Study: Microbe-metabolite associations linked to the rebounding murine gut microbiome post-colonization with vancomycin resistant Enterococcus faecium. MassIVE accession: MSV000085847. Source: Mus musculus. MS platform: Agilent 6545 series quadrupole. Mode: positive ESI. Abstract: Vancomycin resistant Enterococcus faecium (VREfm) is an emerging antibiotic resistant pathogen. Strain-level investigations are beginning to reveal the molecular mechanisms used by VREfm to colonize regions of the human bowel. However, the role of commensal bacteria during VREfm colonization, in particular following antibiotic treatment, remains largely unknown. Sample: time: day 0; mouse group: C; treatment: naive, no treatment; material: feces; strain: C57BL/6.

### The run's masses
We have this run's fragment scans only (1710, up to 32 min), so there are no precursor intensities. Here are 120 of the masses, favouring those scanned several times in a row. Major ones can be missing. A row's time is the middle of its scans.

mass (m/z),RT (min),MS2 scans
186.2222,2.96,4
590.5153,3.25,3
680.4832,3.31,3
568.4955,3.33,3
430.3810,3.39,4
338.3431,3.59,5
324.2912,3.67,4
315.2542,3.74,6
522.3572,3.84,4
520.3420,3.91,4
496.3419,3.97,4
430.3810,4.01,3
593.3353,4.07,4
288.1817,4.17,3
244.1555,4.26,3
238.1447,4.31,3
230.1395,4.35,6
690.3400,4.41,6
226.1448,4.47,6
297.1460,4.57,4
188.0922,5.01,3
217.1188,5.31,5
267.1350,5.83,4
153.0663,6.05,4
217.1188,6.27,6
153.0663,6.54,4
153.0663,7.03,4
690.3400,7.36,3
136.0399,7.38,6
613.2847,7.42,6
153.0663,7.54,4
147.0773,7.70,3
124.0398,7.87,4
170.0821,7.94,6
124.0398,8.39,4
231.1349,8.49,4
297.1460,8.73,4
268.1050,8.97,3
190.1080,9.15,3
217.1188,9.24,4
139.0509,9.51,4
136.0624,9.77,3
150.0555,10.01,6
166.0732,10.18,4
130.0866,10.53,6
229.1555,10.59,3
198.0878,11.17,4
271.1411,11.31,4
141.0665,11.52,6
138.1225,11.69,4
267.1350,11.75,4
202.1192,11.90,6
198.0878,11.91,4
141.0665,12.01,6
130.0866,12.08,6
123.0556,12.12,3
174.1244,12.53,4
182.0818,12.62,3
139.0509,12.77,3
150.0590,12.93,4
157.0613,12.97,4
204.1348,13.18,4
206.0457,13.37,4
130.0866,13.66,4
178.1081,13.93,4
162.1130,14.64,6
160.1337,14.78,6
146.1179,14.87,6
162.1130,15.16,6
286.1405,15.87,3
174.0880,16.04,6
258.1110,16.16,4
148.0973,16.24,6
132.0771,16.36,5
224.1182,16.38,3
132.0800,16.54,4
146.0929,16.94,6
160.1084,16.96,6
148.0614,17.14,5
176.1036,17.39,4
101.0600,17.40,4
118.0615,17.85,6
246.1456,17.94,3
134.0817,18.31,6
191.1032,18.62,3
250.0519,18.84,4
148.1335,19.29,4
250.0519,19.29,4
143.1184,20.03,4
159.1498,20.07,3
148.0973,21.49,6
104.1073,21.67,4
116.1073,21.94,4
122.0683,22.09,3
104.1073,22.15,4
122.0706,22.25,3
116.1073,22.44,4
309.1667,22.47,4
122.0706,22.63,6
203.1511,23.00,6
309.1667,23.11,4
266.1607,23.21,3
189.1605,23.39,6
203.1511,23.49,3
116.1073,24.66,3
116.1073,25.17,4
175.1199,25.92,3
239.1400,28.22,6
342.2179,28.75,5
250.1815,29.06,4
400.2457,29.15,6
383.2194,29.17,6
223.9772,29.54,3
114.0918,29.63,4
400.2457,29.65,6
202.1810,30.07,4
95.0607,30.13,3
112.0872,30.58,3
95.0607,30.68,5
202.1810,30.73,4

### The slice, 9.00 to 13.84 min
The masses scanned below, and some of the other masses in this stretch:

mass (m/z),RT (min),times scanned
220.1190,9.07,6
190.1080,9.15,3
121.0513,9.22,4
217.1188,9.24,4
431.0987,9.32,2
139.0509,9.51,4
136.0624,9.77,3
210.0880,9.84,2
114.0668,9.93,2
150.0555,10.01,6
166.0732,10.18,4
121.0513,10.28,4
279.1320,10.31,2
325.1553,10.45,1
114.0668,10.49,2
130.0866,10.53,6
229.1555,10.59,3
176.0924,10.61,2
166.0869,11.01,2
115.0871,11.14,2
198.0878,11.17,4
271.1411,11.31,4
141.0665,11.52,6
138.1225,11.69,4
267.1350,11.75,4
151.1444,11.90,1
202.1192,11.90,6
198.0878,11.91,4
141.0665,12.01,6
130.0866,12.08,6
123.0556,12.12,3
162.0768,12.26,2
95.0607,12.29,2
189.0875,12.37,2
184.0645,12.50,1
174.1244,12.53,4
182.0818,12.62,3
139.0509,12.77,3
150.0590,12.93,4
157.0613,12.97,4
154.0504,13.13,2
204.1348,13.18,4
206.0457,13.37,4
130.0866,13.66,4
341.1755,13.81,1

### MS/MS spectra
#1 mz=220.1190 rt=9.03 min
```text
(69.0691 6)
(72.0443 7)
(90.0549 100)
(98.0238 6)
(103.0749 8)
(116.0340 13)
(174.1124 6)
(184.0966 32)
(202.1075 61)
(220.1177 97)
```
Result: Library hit: pantothenic acid; C9H17NO5; [M+H]+; CC(C)(CO)C(O)C(=O)NCCC(=O)O. (Organic oxygen compounds > Organooxygen compounds).
Annotated peaks:
- 69.0691 = C5H9+
- 72.0443 = C3H6NO+
- 90.0549 = C3H8NO2+
- 98.0238 = C4H4NO2+
- 103.0749 = C5H11O2+
- 116.0340 = C4H6NO3+
- 174.1124 = C8H16NO3+
- 184.0966 = C9H14NO3+
- 202.1075 = C9H16NO4+
- 220.1177 = C9H18NO5+ (precursor)

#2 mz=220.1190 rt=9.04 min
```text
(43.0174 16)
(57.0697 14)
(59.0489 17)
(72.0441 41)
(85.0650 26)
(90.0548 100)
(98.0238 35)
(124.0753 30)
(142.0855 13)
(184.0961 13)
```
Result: C9H17NO5, seen as [M+H]+. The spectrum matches pantothenic acid, CC(C)(CO)C(O)C(=O)NCCC(=O)O (MSI level 2).
Annotated peaks:
- 43.0174 = C2H3O+
- 57.0697 = C4H9+
- 59.0489 = C3H7O+
- 72.0441 = C3H6NO+
- 85.0650 = C5H9O+
- 90.0548 = C3H8NO2+
- 98.0238 = C4H4NO2+
- 124.0753 = C7H10NO+
- 142.0855 = C7H12NO2+
- 184.0961 = C9H14NO3+

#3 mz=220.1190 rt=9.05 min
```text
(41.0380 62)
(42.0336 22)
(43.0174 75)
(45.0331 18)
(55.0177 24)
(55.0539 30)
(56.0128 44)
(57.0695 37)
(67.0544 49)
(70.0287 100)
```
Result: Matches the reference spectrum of pantothenic acid. Formula C9H17NO5, ion [M+H]+, structure C(CNC(=O)C(O)C(C)(C)CO)C(=O)O. Belongs to Organic oxygen compounds > Organooxygen compounds.
Annotated peaks:
- 41.0380 = C3H5+
- 42.0336 = C2H4N+
- 43.0174 = C2H3O+
- 45.0331 = C2H5O+
- 55.0177 = C3H3O+
- 55.0539 = C4H7+
- 56.0128 = C2H2NO+
- 57.0695 = C4H9+
- 67.0544 = C5H7+
- 70.0287 = C3H4NO+

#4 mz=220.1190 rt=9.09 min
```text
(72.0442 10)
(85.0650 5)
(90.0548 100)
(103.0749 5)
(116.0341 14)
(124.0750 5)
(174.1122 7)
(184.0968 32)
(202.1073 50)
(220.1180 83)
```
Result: Level 2: pantothenic acid | C9H17NO5 | [M+H]+ | CC(C)(CO)C(O)C(=O)NCCC(=O)O.
Annotated peaks:
- 72.0442 = C3H6NO+
- 85.0650 = C5H9O+
- 90.0548 = C3H8NO2+
- 103.0749 = C5H11O2+
- 116.0341 = C4H6NO3+
- 124.0750 = C7H10NO+
- 174.1122 = C8H16NO3+
- 184.0968 = C9H14NO3+
- 202.1073 = C9H16NO4+
- 220.1180 = C9H18NO5+ (precursor)

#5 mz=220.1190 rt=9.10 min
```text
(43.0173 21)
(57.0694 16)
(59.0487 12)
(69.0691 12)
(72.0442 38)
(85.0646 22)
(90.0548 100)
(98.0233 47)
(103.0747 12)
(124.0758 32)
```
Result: C9H17NO5, seen as [M+H]+. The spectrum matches pantothenic acid, CC(C)(CO)C(O)C(=O)NCCC(=O)O (MSI level 2).
Annotated peaks:
- 43.0173 = C2H3O+
- 57.0694 = C4H9+
- 59.0487 = C3H7O+
- 69.0691 = C5H9+
- 72.0442 = C3H6NO+
- 85.0646 = C5H9O+
- 90.0548 = C3H8NO2+
- 98.0233 = C4H4NO2+
- 103.0747 = C5H11O2+
- 124.0758 = C7H10NO+

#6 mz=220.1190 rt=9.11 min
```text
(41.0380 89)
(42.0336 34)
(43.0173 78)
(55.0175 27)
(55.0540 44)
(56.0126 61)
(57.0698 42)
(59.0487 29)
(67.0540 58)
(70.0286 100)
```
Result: Putatively pantothenic acid (C9H17NO5, [M+H]+): CC(C)(CO)C(O)C(=O)NCCC(=O)O.
Annotated peaks:
- 41.0380 = C3H5+
- 42.0336 = C2H4N+
- 43.0173 = C2H3O+
- 55.0175 = C3H3O+
- 55.0540 = C4H7+
- 56.0126 = C2H2NO+
- 57.0698 = C4H9+
- 59.0487 = C3H7O+
- 67.0540 = C5H7+
- 70.0286 = C3H4NO+

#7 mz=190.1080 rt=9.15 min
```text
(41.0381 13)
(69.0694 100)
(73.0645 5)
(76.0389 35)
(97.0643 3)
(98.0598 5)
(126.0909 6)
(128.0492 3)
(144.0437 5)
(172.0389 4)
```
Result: Ion formula C8H16NO4+; adduct and structure open. Estimated probability 1.00. Likely class: Carboxylic acids and derivatives.
Annotated peaks:
- 41.0381 = C3H5+
- 69.0694 = C5H9+
- 73.0645 = C4H9O+
- 76.0389 = C2H6NO2+
- 98.0598 = C5H8NO+
- 126.0909 = C7H12NO+

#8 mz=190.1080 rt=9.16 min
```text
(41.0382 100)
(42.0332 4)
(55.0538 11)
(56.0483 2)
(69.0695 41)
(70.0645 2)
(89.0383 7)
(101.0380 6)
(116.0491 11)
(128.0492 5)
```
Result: Ion formula C8H16NO4+; adduct and structure open. Estimated probability 0.99.
Annotated peaks:
- 41.0382 = C3H5+
- 55.0538 = C4H7+
- 69.0695 = C5H9+
- 89.0383 = C7H5+
- 101.0380 = C8H5+

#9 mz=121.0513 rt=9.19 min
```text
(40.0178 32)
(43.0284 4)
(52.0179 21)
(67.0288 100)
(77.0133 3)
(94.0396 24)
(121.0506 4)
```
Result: Neutral formula C5H4N4 ([M+H]+); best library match Purine, SMILES c1ncc2nc[nH]c2n1. (Organoheterocyclic compounds / Imidazopyrimidines).
Annotated peaks:
- 40.0178 = C2H2N+
- 52.0179 = C3H2N+
- 67.0288 = C3H3N2+
- 94.0396 = C4H4N3+
- 121.0506 = C5H5N4+ (precursor)

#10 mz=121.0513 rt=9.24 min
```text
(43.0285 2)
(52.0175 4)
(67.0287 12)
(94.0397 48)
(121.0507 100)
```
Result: Purine, C5H4N4, [M+H]+, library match (level 2). SMILES c1ncc2nc[nH]c2n1. (Imidazopyrimidines).
Annotated peaks:
- 52.0175 = C3H2N+
- 67.0287 = C3H3N2+
- 94.0397 = C4H4N3+
- 121.0507 = C5H5N4+ (precursor)

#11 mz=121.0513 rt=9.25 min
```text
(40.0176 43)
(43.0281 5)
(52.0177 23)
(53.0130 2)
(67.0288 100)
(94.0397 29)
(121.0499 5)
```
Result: Level 2: Purine | C5H4N4 | [M+H]+ | c1ncc2nc[nH]c2n1. Class: Organoheterocyclic compounds > Imidazopyrimidines.
Annotated peaks:
- 40.0176 = C2H2N+
- 52.0177 = C3H2N+
- 67.0288 = C3H3N2+
- 94.0397 = C4H4N3+
- 121.0499 = C5H5N4+ (precursor)

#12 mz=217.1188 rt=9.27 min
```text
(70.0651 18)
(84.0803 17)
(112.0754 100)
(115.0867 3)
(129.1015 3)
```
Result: Level 3: C9H16N2O4 | [M+H]+ | 2,5-Bis(acetylamino)pentanoic acid or isomer | CC(=O)NCCCC(NC(C)=O)C(=O)O.
Annotated peaks:
- 70.0651 = C4H8N+
- 84.0803 = C5H10N+
- 112.0754 = C6H10NO+
- 115.0867 = C5H11N2O+
- 129.1015 = C6H13N2O+

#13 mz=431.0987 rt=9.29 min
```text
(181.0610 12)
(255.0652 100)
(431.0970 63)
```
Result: Best ion formula, uncertain: C21H19O10+. Estimated probability 0.74.
Annotated peaks:
- 255.0652 = C15H11O4+
- 431.0970 = C21H19O10+ (precursor)

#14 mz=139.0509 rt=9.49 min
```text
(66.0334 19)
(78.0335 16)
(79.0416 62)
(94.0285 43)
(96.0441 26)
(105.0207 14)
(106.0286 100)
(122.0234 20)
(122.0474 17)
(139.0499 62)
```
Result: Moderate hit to Nicotinamide N-oxide, NC(=O)c1ccc[n+]([O-])c1; C6H6N2O2 as [M+H]+. The formula is firmer than the structure. Belongs to Pyridines and derivatives.
Annotated peaks:
- 66.0334 = C4H4N+
- 78.0335 = C5H4N+
- 79.0416 = C5H5N+•
- 94.0285 = C5H4NO+
- 96.0441 = C5H6NO+
- 122.0234 = C6H4NO2+
- 122.0474 = C6H6N2O+•
- 139.0499 = C6H7N2O2+ (precursor)

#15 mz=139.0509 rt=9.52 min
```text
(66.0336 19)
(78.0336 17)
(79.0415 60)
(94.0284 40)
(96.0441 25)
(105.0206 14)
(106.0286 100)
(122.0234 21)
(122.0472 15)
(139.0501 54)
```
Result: [M+H]+ of C6H6N2O2. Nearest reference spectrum Nicotinamide N-oxide, NC(=O)c1ccc[n+]([O-])c1; the fit is partial, so an isomer is as likely. Class: Organoheterocyclic compounds / Pyridines and derivatives.
Annotated peaks:
- 66.0336 = C4H4N+
- 78.0336 = C5H4N+
- 79.0415 = C5H5N+•
- 94.0284 = C5H4NO+
- 96.0441 = C5H6NO+
- 122.0234 = C6H4NO2+
- 122.0472 = C6H6N2O+•
- 139.0501 = C6H7N2O2+ (precursor)

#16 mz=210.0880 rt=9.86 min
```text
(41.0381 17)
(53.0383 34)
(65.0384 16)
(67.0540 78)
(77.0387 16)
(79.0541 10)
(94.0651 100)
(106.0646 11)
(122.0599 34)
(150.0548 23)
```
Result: Ion formula C9H12N3O3+; adduct and structure open. Estimated probability 0.99. Likely class: Pyridines and derivatives.
Annotated peaks:
- 41.0381 = C3H5+
- 53.0383 = C4H5+
- 65.0384 = C5H5+
- 67.0540 = C5H7+
- 77.0387 = C6H5+
- 79.0541 = C6H7+
- 94.0651 = C6H8N+
- 106.0646 = C7H8N+
- 122.0599 = C7H8NO+
- 150.0548 = C8H8NO2+

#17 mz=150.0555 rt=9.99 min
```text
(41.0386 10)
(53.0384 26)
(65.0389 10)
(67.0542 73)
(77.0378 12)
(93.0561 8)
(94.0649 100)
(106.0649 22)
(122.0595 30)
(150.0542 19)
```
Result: C8H9NO3, seen as [M+H-H2O]+. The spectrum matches Pyridoxal, Cc1ncc(CO)c(C=O)c1O (MSI level 2).
Annotated peaks:
- 41.0386 = C3H5+
- 53.0384 = C4H5+
- 65.0389 = C5H5+
- 67.0542 = C5H7+
- 77.0378 = C6H5+
- 94.0649 = C6H8N+
- 106.0649 = C7H8N+
- 122.0595 = C7H8NO+
- 150.0542 = C8H8NO2+ (precursor)

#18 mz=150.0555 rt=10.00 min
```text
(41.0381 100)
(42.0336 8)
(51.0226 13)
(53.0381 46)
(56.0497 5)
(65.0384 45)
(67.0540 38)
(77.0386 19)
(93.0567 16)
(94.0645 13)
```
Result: Ion formula C8H8NO2+; adduct and structure open. Estimated probability 0.99.
Annotated peaks:
- 41.0381 = C3H5+
- 42.0336 = C2H4N+
- 51.0226 = C4H3+
- 53.0381 = C4H5+
- 65.0384 = C5H5+
- 67.0540 = C5H7+
- 77.0386 = C6H5+
- 93.0567 = C6H7N+•
- 94.0645 = C6H8N+

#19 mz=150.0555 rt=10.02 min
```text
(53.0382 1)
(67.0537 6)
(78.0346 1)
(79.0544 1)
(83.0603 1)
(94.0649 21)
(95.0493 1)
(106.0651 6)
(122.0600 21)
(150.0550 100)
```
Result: Ion formula C8H8NO2+; adduct and structure open. Estimated probability 1.00.
Annotated peaks:
- 53.0382 = C4H5+
- 67.0537 = C5H7+
- 79.0544 = C6H7+
- 94.0649 = C6H8N+
- 106.0651 = C7H8N+
- 122.0600 = C7H8NO+
- 150.0550 = C8H8NO2+ (precursor)

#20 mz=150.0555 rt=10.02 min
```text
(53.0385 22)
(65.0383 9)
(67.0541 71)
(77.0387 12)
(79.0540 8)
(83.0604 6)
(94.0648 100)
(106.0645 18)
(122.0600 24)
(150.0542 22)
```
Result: Level 2: Pyridoxal | C8H9NO3 | [M+H-H2O]+ | c1(C)ncc(CO)c(C=O)c1O.
Annotated peaks:
- 53.0385 = C4H5+
- 65.0383 = C5H5+
- 67.0541 = C5H7+
- 77.0387 = C6H5+
- 79.0540 = C6H7+
- 94.0648 = C6H8N+
- 106.0645 = C7H8N+
- 122.0600 = C7H8NO+
- 150.0542 = C8H8NO2+ (precursor)

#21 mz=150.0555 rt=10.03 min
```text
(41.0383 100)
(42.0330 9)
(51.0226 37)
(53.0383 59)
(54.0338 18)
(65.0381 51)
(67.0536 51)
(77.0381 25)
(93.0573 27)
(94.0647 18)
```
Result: Ion formula C8H8NO2+; adduct and structure open. Estimated probability 0.99.
Annotated peaks:
- 41.0383 = C3H5+
- 42.0330 = C2H4N+
- 51.0226 = C4H3+
- 53.0383 = C4H5+
- 54.0338 = C3H4N+
- 65.0381 = C5H5+
- 67.0536 = C5H7+
- 77.0381 = C6H5+
- 93.0573 = C6H7N+•
- 94.0647 = C6H8N+

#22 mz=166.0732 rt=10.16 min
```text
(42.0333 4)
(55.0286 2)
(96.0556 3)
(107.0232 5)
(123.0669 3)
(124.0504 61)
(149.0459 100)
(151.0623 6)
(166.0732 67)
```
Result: [M+H]+, C6H7N5O, Cn1cnc2[nH]c(=N)nc(O)c21, 7-MeG [level 2].
Annotated peaks:
- 42.0333 = C2H4N+
- 55.0286 = C2H3N2+
- 96.0556 = C4H6N3+
- 107.0232 = C5H3N2O+
- 123.0669 = C5H7N4+
- 124.0504 = C5H6N3O+
- 149.0459 = C6H5N4O+
- 166.0732 = C6H8N5O+ (precursor)

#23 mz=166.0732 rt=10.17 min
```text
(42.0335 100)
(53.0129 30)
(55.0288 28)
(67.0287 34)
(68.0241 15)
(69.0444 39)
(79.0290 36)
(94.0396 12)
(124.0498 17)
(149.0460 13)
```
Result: Ion C6H8N5O+, likely [M+H]+ of C6H7N5O; structure open. Estimated probability 0.99. Likely class: Imidazopyrimidines.
Ranked candidates for C6H7N5O [M+H]+:
- 7-MeG, Cn1cnc2nc(N)nc(O)c21, p=0.27
- 9-Methylguanine, Cn1cnc2c(O)nc(N)nc21, p=0.22
- something else, p=0.51
Annotated peaks:
- 42.0335 = C2H4N+
- 53.0129 = C2HN2+
- 55.0288 = C2H3N2+
- 67.0287 = C3H3N2+
- 69.0444 = C3H5N2+
- 79.0290 = C4H3N2+
- 94.0396 = C4H4N3+
- 124.0498 = C5H6N3O+
- 149.0460 = C6H5N4O+

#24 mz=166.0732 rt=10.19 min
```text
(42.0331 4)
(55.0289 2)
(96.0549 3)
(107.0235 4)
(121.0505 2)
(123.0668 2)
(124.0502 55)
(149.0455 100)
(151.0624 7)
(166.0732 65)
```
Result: [M+H]+ of 7-MeG (C6H7N5O); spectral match. Cn1cnc2[nH]c(=N)nc(O)c21. (Organoheterocyclic compounds > Imidazopyrimidines).
Annotated peaks:
- 42.0331 = C2H4N+
- 55.0289 = C2H3N2+
- 96.0549 = C4H6N3+
- 107.0235 = C5H3N2O+
- 121.0505 = C5H5N4+
- 123.0668 = C5H7N4+
- 124.0502 = C5H6N3O+
- 149.0455 = C6H5N4O+
- 166.0732 = C6H8N5O+ (precursor)

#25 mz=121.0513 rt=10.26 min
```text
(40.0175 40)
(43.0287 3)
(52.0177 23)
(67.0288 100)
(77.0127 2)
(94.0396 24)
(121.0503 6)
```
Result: [M+H]+ of Purine (C5H4N4); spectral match. c1ncc2nc[nH]c2n1. Class: Organoheterocyclic compounds > Imidazopyrimidines.
Annotated peaks:
- 40.0175 = C2H2N+
- 52.0177 = C3H2N+
- 67.0288 = C3H3N2+
- 94.0396 = C4H4N3+
- 121.0503 = C5H5N4+ (precursor)

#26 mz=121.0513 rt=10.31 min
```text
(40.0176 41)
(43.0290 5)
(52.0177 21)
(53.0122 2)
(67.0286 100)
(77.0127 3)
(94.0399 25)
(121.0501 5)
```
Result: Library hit: Purine; C5H4N4; [M+H]+; c1ncc2nc[nH]c2n1. Class: Organoheterocyclic compounds / Imidazopyrimidines.
Annotated peaks:
- 40.0176 = C2H2N+
- 52.0177 = C3H2N+
- 67.0286 = C3H3N2+
- 94.0399 = C4H4N3+
- 121.0501 = C5H5N4+ (precursor)

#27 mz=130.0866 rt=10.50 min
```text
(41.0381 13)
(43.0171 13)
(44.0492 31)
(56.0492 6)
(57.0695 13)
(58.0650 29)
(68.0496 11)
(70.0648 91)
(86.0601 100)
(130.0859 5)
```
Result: Ion formula C6H12NO2+; adduct and structure open. Estimated probability 0.98.
Annotated peaks:
- 41.0381 = C3H5+
- 43.0171 = C2H3O+
- 44.0492 = C2H6N+
- 56.0492 = C3H6N+
- 57.0695 = C4H9+
- 58.0650 = C3H8N+
- 68.0496 = C4H6N+
- 70.0648 = C4H8N+
- 86.0601 = C4H8NO+
- 130.0859 = C6H12NO2+ (precursor)

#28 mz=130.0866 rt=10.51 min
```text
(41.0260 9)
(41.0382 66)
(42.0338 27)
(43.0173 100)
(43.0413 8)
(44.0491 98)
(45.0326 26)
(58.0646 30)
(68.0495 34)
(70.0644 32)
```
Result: Ion C6H12NO2+, likely [M+H]+ of C6H11NO2; structure open. Estimated probability 0.85.
Annotated peaks:
- 41.0382 = C3H5+
- 42.0338 = C2H4N+
- 43.0173 = C2H3O+
- 44.0491 = C2H6N+
- 45.0326 = C2H5O+
- 58.0646 = C3H8N+
- 68.0495 = C4H6N+
- 70.0644 = C4H8N+

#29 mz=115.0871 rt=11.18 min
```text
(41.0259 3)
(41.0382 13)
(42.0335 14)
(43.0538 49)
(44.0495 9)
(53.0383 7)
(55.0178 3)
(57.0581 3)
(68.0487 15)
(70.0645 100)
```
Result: Ion formula C5H11N2O+; adduct and structure open. Estimated probability 1.00. Likely class: Carboxylic acids and derivatives.
Annotated peaks:
- 41.0382 = C3H5+
- 42.0335 = C2H4N+
- 43.0538 = C3H7+
- 44.0495 = C2H6N+
- 53.0383 = C4H5+
- 68.0487 = C4H6N+
- 70.0645 = C4H8N+

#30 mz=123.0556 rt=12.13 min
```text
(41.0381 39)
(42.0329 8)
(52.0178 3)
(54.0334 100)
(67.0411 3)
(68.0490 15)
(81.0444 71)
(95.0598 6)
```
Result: Ion C6H7N2O+, likely [M+H]+ of C6H6N2O; structure open. Estimated probability 0.97.
Ranked candidates for C6H6N2O [M+H]+:
- 1-pyrimidin-4-ylethanone, CC(=O)c1ccncn1, p=0.50
- 2-Acetylpyrazine, CC(=O)c1cnccn1, p=0.18
- 6,7-dihydropyrrolo[1,2-c]imidazol-5-one, O=C1CCc2cncn21, p=0.05
- something else, p=0.27
Annotated peaks:
- 41.0381 = C3H5+
- 42.0329 = C2H4N+
- 54.0334 = C3H4N+
- 68.0490 = C4H6N+
- 81.0444 = C4H5N2+
- 95.0598 = C5H7N2+

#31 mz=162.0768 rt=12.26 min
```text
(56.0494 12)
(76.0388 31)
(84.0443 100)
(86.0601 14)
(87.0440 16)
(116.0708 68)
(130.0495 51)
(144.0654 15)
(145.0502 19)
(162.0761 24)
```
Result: [M+H]+ of C6H11NO4, probably Glutamic acid gamma methyl ester, COC(=O)CCC(N)C(=O)O. Estimated probability 0.82. Likely class: Carboxylic acids and derivatives.
Ranked candidates for C6H11NO4 [M+H]+:
- Glutamic acid gamma methyl ester, COC(=O)CCC(N)C(=O)O, p=0.82
- something else, p=0.18
Annotated peaks:
- 56.0494 = C3H6N+
- 76.0388 = C2H6NO2+
- 84.0443 = C4H6NO+
- 86.0601 = C4H8NO+
- 87.0440 = C4H7O2+
- 116.0708 = C5H10NO2+
- 130.0495 = C5H8NO3+
- 144.0654 = C6H10NO3+
- 145.0502 = C6H9O4+
- 162.0761 = C6H12NO4+ (precursor)

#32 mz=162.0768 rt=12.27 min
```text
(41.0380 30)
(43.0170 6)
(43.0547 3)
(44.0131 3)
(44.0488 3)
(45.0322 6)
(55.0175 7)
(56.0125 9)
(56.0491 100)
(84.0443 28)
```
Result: Ion C6H12NO4+, likely [M+H]+ of C6H11NO4; structure open. Estimated probability 0.96. Likely class: Carboxylic acids and derivatives.
Ranked candidates for C6H11NO4 [M+H]+:
- Glutamic acid gamma methyl ester, COC(=O)CCC(N)C(=O)O, p=0.26
- methyl glutamate, COC(=O)C(N)CCC(=O)O, p=0.14
- something else, p=0.60
Annotated peaks:
- 41.0380 = C3H5+
- 43.0170 = C2H3O+
- 55.0175 = C3H3O+
- 56.0125 = C2H2NO+
- 56.0491 = C3H6N+
- 84.0443 = C4H6NO+

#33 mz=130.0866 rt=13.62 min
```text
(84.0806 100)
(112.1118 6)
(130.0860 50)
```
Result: Ion C6H12NO2+, likely [M+H]+ of C6H11NO2; structure open. Estimated probability 0.90. Likely class: Carboxylic acids and derivatives.
Ranked candidates for C6H11NO2 [M+H]+:
- Pipecolic acid, O=C(O)C1CCCCN1, p=0.30
- something else, p=0.70
Annotated peaks:
- 84.0806 = C5H10N+
- 130.0860 = C6H12NO2+ (precursor)

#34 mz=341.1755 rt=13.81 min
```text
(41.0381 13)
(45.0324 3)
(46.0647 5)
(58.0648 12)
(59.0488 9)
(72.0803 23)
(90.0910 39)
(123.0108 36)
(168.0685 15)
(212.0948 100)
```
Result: By mass alone: 90.0910 C4H12NO+, 72.0803 C4H10N+, 59.0488 C3H7O+, 58.0648 C3H8N+, 41.0381 C3H5+.

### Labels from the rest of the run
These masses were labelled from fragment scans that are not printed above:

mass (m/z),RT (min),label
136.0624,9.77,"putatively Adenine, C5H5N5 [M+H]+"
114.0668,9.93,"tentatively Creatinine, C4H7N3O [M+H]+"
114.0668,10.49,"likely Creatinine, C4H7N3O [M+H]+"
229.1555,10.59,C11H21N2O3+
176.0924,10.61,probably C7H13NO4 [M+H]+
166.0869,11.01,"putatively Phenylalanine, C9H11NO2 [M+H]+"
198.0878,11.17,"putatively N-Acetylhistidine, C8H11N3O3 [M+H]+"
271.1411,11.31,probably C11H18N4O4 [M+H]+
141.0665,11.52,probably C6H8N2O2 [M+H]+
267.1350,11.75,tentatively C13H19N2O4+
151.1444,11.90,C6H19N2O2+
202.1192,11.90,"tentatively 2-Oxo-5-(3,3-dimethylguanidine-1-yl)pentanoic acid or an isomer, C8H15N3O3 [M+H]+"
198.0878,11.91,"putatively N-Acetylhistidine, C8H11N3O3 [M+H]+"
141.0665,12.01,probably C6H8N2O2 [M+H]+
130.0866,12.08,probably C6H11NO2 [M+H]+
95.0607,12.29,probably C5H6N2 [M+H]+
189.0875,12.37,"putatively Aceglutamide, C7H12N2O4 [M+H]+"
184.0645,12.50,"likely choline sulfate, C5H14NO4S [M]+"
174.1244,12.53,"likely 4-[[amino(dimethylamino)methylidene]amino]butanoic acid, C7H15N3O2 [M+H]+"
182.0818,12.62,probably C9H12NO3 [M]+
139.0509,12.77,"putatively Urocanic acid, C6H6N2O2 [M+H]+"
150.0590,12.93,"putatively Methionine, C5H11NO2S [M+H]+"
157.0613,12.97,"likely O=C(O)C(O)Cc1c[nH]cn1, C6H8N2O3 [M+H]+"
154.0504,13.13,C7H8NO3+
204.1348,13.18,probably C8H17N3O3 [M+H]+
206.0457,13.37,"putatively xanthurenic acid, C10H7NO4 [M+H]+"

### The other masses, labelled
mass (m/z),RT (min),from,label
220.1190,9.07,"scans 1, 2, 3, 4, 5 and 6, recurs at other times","putatively pantothenic acid, C9H17NO5 [M+H]+ (perhaps background, or a peak's tail)"
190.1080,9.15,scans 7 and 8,C8H16NO4+
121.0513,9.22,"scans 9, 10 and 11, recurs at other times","putatively Purine, C5H4N4 [M+H]+ (perhaps background, or a peak's tail)"
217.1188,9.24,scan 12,"tentatively 2,5-Bis(acetylamino)pentanoic acid or an isomer, C9H16N2O4 [M+H]+"
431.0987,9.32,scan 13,tentatively C21H19O10+
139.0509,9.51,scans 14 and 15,"tentatively Nicotinamide N-oxide or an isomer, C6H6N2O2 [M+H]+"
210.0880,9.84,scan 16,C9H12N3O3+
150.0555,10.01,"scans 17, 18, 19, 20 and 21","putatively Pyridoxal, C8H9NO3 [M+H-H2O]+"
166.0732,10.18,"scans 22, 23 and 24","putatively 7-MeG, C6H7N5O [M+H]+"
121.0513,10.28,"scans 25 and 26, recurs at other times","putatively Purine, C5H4N4 [M+H]+ (perhaps background, or a peak's tail)"
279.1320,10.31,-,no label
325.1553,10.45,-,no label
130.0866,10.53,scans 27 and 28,probably C6H11NO2 [M+H]+
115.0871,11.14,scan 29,C5H11N2O+
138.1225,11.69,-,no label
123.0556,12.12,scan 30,probably C6H6N2O [M+H]+
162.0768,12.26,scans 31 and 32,"likely Glutamic acid gamma methyl ester, C6H11NO4 [M+H]+"
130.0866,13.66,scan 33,probably C6H11NO2 [M+H]+
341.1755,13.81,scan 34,no label